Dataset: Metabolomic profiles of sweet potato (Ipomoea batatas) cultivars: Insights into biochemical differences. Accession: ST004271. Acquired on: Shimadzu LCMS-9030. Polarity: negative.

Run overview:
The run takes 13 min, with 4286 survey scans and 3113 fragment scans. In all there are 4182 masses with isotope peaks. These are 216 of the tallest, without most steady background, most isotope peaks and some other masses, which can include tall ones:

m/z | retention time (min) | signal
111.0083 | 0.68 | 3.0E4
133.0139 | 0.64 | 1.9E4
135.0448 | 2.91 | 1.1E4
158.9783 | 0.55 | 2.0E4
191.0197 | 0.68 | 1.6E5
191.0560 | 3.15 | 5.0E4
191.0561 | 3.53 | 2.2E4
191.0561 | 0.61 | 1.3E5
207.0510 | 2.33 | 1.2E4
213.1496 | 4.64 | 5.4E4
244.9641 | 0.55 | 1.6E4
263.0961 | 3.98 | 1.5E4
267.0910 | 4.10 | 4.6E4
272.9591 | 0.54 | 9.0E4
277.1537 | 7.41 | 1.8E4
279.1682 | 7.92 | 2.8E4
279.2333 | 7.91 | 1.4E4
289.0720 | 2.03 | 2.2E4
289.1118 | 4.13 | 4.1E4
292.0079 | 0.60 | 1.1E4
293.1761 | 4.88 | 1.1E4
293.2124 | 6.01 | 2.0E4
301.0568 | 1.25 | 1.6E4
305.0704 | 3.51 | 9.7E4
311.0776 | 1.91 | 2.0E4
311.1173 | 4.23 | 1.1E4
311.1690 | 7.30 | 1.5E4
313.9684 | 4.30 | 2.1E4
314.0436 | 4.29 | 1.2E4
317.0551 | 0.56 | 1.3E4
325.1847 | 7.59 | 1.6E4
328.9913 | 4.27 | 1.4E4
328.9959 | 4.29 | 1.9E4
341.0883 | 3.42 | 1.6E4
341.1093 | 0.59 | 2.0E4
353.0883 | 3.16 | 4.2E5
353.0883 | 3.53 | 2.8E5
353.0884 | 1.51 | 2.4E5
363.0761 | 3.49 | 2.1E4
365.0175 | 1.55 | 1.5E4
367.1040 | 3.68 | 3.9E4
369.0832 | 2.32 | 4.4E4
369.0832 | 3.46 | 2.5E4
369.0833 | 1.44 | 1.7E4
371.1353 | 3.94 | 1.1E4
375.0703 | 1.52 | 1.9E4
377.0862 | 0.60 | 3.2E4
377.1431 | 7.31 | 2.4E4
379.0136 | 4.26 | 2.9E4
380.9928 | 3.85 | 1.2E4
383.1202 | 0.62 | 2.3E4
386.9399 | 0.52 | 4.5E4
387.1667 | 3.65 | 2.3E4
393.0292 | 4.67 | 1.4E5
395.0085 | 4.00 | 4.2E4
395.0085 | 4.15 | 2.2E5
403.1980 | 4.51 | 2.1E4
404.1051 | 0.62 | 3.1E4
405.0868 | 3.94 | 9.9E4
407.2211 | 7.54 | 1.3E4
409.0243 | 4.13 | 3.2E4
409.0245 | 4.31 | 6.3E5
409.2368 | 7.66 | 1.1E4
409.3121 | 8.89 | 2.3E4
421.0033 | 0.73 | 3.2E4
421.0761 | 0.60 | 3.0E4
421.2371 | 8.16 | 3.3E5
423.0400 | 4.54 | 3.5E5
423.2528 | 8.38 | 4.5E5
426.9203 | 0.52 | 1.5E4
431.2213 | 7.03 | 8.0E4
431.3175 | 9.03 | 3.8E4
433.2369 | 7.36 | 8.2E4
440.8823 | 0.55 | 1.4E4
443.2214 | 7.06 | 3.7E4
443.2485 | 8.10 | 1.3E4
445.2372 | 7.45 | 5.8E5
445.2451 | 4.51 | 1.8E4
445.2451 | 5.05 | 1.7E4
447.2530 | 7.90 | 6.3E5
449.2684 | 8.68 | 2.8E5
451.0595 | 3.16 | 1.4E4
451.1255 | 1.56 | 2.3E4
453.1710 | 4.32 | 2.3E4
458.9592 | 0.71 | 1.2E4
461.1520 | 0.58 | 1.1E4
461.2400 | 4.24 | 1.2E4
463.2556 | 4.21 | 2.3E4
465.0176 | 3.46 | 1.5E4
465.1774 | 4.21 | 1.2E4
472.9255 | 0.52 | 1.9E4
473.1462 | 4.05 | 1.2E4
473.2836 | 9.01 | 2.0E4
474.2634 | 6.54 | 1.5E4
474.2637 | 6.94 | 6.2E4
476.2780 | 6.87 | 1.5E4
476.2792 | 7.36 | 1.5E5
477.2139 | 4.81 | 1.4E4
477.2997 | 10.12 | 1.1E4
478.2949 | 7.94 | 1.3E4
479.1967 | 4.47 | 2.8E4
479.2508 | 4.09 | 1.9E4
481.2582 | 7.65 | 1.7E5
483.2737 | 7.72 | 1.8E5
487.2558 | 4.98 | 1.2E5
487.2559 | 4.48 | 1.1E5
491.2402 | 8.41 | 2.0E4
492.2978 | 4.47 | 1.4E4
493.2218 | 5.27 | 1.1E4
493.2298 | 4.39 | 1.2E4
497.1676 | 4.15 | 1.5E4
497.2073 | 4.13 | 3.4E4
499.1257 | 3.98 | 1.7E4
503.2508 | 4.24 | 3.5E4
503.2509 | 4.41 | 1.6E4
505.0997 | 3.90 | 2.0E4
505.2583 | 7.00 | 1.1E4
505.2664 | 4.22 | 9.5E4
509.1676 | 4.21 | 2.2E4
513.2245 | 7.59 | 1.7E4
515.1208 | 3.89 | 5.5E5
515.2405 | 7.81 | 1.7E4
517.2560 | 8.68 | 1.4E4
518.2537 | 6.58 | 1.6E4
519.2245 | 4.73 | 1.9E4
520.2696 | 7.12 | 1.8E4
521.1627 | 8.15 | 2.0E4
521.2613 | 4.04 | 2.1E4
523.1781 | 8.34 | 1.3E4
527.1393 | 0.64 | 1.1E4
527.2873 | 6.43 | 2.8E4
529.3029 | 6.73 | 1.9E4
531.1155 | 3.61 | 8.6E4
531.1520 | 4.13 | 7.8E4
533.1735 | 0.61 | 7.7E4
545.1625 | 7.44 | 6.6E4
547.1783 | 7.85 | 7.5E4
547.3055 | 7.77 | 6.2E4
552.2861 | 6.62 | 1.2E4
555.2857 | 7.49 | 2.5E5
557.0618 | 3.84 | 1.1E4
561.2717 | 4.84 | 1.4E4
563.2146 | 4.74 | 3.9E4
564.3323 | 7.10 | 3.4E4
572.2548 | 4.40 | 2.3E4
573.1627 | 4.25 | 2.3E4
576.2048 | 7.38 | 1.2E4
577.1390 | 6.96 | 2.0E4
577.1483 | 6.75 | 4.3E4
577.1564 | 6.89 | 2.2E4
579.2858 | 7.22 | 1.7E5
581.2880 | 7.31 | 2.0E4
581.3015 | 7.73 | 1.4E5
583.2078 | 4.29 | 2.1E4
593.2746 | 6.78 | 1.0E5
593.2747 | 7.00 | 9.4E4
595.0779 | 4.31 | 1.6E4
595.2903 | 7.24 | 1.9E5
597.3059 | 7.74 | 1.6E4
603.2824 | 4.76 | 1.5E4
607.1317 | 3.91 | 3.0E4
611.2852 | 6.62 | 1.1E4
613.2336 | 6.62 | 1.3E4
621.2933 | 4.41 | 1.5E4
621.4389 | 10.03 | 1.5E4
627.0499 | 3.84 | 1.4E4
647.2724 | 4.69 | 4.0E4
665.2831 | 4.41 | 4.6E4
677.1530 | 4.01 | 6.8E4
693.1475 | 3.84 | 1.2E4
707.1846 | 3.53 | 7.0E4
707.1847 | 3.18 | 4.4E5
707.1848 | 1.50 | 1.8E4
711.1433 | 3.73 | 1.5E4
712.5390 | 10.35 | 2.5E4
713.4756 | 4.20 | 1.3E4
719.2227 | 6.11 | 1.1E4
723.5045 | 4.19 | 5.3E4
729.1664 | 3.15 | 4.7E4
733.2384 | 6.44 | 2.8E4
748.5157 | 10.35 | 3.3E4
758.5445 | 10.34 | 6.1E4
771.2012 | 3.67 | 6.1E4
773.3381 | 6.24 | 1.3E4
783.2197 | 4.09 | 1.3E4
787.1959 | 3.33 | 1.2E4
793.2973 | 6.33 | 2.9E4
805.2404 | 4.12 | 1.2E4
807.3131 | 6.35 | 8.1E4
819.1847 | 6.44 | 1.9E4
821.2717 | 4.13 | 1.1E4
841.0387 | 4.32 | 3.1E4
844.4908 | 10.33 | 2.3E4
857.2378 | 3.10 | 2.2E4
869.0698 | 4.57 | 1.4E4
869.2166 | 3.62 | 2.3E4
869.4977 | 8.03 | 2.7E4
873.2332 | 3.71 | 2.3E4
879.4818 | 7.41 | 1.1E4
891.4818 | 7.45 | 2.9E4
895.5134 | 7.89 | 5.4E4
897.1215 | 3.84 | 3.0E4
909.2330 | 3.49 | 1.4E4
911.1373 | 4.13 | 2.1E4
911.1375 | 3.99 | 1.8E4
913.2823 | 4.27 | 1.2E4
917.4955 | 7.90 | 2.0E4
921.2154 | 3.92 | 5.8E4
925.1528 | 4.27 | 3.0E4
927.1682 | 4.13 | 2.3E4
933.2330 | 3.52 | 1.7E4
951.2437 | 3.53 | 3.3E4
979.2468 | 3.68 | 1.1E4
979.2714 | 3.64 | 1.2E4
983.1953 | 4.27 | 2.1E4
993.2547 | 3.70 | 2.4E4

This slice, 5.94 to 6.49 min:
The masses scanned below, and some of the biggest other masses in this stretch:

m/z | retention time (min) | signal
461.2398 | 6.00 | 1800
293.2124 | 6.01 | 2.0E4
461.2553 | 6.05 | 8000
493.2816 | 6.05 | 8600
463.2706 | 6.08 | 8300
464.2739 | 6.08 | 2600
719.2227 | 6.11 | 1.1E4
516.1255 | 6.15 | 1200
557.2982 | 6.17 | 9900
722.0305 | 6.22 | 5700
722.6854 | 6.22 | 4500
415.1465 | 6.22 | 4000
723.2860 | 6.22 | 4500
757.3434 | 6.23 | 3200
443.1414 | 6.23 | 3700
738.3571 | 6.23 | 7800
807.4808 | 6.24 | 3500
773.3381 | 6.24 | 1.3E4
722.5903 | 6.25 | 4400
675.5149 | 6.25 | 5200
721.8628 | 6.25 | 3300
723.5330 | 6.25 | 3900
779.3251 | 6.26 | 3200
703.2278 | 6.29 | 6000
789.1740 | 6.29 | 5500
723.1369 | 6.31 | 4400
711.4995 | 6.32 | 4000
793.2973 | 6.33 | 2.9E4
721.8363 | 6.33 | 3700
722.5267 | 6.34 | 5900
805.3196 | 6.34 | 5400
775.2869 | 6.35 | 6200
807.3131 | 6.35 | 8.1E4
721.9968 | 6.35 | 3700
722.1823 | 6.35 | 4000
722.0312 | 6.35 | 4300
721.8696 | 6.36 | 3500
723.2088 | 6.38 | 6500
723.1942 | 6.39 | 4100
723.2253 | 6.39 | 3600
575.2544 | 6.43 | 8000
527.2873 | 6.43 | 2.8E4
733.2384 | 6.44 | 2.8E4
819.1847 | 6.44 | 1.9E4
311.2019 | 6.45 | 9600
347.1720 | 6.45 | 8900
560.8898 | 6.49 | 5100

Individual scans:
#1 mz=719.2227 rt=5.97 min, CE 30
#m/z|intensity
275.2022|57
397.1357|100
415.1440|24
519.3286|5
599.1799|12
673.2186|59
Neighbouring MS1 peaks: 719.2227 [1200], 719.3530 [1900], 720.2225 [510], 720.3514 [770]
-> Tentative formulas, best first: C40H35N2O11- 0.08. The spectrum may be mixed.

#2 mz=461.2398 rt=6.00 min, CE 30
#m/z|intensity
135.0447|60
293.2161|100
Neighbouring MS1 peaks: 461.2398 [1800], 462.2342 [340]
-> Best ion formula, uncertain: C22H37O10-. A better scan would help confirm this.

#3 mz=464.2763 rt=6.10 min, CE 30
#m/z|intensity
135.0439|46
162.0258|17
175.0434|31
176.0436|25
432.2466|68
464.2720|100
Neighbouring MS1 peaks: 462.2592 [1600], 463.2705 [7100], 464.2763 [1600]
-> Best ion formula, uncertain: C26H39O7-. What was isolated is the M+1 isotope of that ion.

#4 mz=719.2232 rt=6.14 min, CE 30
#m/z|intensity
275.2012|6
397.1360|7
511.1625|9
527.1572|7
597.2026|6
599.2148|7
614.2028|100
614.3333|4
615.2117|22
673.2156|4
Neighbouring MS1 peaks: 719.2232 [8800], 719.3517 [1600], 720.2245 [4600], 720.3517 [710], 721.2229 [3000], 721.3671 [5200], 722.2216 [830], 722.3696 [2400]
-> Tentative formulas, best first: C34H40ClN2O13- 0.13.

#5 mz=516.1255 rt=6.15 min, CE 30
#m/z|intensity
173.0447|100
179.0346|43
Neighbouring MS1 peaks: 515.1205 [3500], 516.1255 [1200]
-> Tentatively 3,4-di-O-caffeoylquinic acid, O=C(C=Cc1ccc(O)c(O)c1)OC1CC(O)(C(=O)O)CC(O)C1OC(=O)C=Cc1ccc(O)c(O)c1 (C25H24O12, [M-H]-). What was isolated is the M+1 isotope of that ion. (p = 0.68)

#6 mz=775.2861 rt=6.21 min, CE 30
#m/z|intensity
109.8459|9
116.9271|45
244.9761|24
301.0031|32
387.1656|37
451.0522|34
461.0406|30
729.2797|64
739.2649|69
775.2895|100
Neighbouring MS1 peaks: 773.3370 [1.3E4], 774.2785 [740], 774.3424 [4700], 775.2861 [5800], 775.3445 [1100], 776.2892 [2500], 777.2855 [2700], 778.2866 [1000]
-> Mass differences fit 2 H2O to 739.2649, CH2O2 to 729.2797.

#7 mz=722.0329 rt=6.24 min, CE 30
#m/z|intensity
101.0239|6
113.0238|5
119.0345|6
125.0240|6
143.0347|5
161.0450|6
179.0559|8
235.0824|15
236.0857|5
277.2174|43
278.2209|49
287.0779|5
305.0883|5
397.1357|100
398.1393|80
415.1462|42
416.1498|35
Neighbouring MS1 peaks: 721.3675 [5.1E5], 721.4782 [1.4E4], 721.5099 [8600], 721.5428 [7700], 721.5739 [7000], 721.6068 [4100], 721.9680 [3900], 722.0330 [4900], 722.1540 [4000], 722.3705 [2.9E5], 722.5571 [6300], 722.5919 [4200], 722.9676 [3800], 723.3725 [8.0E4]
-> Low-mass fragments fit 113.0238 C5H5O3-, 101.0239 C4H5O3-. The spectrum may be mixed.

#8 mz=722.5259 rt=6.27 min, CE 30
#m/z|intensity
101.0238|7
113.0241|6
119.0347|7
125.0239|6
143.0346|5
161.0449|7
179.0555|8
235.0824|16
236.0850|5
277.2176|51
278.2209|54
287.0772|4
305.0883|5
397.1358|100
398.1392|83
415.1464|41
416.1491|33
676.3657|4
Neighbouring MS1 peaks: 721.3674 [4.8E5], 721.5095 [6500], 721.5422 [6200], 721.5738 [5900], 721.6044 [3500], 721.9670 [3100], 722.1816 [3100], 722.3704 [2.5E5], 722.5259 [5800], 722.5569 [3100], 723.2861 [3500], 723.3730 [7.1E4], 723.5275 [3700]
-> Reads as multiply charged ion. This ion alone may not settle the call. (p = 0.90) The spectrum may be mixed.

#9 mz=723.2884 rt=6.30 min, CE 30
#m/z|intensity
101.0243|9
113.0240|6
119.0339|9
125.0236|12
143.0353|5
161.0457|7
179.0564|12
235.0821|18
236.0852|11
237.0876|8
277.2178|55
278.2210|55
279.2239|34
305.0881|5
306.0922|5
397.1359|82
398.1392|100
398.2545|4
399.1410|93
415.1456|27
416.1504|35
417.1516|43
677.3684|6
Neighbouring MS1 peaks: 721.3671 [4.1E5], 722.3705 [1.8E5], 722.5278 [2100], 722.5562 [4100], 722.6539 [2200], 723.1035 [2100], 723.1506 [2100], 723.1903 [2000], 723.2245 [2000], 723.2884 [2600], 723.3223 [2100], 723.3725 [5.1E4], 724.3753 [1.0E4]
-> Low-mass fragments fit 113.0240 C5H5O3-, 101.0243 C4H5O3-. The spectrum may be mixed.

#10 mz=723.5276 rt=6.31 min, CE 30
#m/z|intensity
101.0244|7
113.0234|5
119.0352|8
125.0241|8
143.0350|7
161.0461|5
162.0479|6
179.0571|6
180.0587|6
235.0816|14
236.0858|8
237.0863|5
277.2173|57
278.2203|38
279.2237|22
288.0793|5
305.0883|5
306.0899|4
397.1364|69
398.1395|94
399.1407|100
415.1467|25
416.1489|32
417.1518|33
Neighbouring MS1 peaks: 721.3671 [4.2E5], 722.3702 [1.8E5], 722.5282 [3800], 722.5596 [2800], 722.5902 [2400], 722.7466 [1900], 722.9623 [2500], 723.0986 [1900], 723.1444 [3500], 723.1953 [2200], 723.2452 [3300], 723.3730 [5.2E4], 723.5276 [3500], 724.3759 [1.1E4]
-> Low-mass fragments fit 113.0234 C5H5O3-, 101.0244 C4H5O3-. The spectrum may be mixed.

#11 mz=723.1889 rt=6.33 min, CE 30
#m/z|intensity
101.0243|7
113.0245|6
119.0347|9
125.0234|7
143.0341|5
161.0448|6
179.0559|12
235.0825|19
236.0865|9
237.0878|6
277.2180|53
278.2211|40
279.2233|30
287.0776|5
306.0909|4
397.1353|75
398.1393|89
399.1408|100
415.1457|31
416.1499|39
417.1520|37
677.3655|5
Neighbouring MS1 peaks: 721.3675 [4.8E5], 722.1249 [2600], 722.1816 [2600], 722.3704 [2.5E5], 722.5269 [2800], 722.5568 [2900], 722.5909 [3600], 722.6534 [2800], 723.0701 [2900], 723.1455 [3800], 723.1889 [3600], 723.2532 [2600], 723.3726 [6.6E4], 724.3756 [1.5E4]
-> Low-mass fragments fit 113.0245 C5H5O3-, 101.0243 C4H5O3-. The spectrum may be mixed.

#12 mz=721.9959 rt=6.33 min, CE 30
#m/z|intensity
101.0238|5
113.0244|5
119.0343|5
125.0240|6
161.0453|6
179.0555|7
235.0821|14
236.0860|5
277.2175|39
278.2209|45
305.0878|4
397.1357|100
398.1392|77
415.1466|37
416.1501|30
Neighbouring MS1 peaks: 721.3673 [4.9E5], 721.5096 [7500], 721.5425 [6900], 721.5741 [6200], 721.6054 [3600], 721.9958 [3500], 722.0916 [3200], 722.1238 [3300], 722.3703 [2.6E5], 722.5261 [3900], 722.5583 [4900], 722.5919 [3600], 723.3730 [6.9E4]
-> Reads as multiply charged ion. This ion alone may not settle the call. (p = 0.90) The spectrum may be mixed.

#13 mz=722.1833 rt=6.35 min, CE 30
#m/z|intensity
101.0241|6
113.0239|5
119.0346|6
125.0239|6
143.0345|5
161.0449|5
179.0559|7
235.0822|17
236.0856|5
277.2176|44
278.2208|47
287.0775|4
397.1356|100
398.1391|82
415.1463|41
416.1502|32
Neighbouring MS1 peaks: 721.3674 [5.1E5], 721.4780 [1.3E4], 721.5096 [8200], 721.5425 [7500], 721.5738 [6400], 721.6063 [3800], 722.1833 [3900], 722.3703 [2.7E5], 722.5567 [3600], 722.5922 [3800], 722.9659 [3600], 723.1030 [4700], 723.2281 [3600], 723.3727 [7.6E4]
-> Low-mass fragments fit 113.0239 C5H5O3-, 101.0241 C4H5O3-. The spectrum may be mixed.

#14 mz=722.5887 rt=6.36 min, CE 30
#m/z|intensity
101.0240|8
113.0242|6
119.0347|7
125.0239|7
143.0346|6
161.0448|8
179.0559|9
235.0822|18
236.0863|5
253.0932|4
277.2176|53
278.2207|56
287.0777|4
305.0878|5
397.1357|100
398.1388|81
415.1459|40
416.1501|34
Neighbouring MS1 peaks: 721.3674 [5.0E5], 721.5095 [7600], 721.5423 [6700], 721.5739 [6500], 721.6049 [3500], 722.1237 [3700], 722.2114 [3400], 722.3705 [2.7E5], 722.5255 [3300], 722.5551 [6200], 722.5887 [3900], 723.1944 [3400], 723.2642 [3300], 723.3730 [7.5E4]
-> Low-mass fragments fit 113.0242 C5H5O3-, 101.0240 C4H5O3-. The spectrum may be mixed.

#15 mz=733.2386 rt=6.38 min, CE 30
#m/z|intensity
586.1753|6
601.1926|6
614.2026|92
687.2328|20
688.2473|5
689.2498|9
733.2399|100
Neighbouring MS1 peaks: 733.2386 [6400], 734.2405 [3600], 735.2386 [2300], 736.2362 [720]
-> Mass differences fit CH2O2 to 687.2328. Tentative formulas, best first: C46H38O7P- 0.24.

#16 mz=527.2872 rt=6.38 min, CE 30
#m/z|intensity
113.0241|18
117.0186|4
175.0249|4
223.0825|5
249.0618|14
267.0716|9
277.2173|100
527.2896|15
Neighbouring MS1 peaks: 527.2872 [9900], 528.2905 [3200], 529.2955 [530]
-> C27H43O10-; most likely C27H44O10 as [M-H]-. No structure assigned. (p = 0.97).
Candidates for C27H44O10 [M-H]-, with the chance of each: CCC=CCC=CCC=CCCCCCCCC(=O)OCC(O)COC1OC(C(=O)O)C(O)C(O)C1O (in silico) 13%; not listed 87%
Fragment ions: m/z 113.0241 C5H5O3-; m/z 117.0186 C4H5O4-; m/z 175.0249 C6H7O6-; m/z 223.0825 C8H15O7-; m/z 249.0618 C9H13O8-; m/z 267.0716 C9H15O9-; m/z 277.2173 C18H29O2-; m/z 527.2896 C27H43O10- precursor

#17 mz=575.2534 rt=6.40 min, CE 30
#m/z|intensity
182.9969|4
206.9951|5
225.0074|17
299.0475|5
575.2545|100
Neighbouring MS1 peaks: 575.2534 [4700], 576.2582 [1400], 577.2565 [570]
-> Best ion formula, uncertain: C27H43O11S-. (p = 0.68).
Fragment ions: m/z 182.9969 C4H7O6S-; m/z 225.0074 C6H9O7S-; m/z 575.2545 C27H43O11S- precursor

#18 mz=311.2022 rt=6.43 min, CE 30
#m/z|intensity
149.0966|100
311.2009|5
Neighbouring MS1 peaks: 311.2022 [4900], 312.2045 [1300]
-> C21H27O2-; most likely C21H28O2 as [M-H]-. No structure assigned. (p = 1.00). Class: Benzene and substituted derivatives.
Candidates for C21H28O2 [M-H]-, with the chance of each: 4-tert-butyl-2-[(5-tert-butyl-2-hydroxyphenyl)methyl]phenol, CC(C)(C)c1ccc(O)c(Cc2cc(C(C)(C)C)ccc2O)c1 7%; Cc1ccc(C(C)C)c(O)c1Cc1c(C)ccc(C(C)C)c1O 7%; 2-tert-butyl-6-[(3-tert-butyl-2-hydroxyphenyl)methyl]phenol, CC(C)(C)c1cccc(Cc2cccc(C(C)(C)C)c2O)c1O 5%; 4-butan-2-yl-2-[(5-butan-2-yl-2-hydroxyphenyl)methyl]phenol, CCC(C)c1ccc(O)c(Cc2cc(C(C)CC)ccc2O)c1 4%; Cc1cc(Cc2cc(C)c(C(C)C)cc2O)c(O)cc1C(C)C 3%; not listed 74%
Fragment ions: m/z 149.0966 C10H13O-; m/z 311.2009 C21H27O2- precursor

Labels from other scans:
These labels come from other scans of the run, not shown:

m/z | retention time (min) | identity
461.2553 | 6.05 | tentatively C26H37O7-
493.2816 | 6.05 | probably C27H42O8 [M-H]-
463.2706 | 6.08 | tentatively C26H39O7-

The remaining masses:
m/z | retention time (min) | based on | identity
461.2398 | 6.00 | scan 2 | tentatively C22H37O10-
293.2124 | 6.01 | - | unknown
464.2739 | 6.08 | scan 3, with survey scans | probably an isotope peak of 463.2706
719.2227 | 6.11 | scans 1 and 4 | unknown
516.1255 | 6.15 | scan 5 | perhaps an isotope peak of C25H23O12-
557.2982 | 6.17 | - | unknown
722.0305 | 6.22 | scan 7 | unknown
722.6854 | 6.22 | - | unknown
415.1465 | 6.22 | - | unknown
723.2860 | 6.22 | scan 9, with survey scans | probably an isotope peak of 722.7798
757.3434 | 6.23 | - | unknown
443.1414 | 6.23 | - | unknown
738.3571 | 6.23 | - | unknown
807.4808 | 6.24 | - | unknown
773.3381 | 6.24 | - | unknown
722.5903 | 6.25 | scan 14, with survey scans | probably an isotope peak of 722.0928
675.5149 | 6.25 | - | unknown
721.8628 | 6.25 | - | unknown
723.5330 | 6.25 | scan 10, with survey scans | probably an isotope peak of 721.5424
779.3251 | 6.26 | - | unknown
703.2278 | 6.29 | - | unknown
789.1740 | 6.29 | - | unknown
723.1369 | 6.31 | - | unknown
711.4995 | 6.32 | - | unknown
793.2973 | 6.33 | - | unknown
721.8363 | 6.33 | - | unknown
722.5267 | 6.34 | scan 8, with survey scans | probably an isotope peak of 722.0312
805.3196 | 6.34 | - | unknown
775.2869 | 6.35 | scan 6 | unknown
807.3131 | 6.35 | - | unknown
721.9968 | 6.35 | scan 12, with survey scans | probably an isotope peak of 721.6750
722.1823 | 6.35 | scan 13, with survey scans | probably an isotope peak of 721.5096
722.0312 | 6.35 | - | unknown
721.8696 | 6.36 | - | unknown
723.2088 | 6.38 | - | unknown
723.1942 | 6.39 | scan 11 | unknown
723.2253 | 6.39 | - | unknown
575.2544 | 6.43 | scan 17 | tentatively C27H43O11S-
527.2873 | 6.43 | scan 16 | probably C27H44O10 [M-H]-
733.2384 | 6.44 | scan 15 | unknown
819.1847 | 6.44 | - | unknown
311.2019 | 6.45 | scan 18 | probably C21H28O2 [M-H]-
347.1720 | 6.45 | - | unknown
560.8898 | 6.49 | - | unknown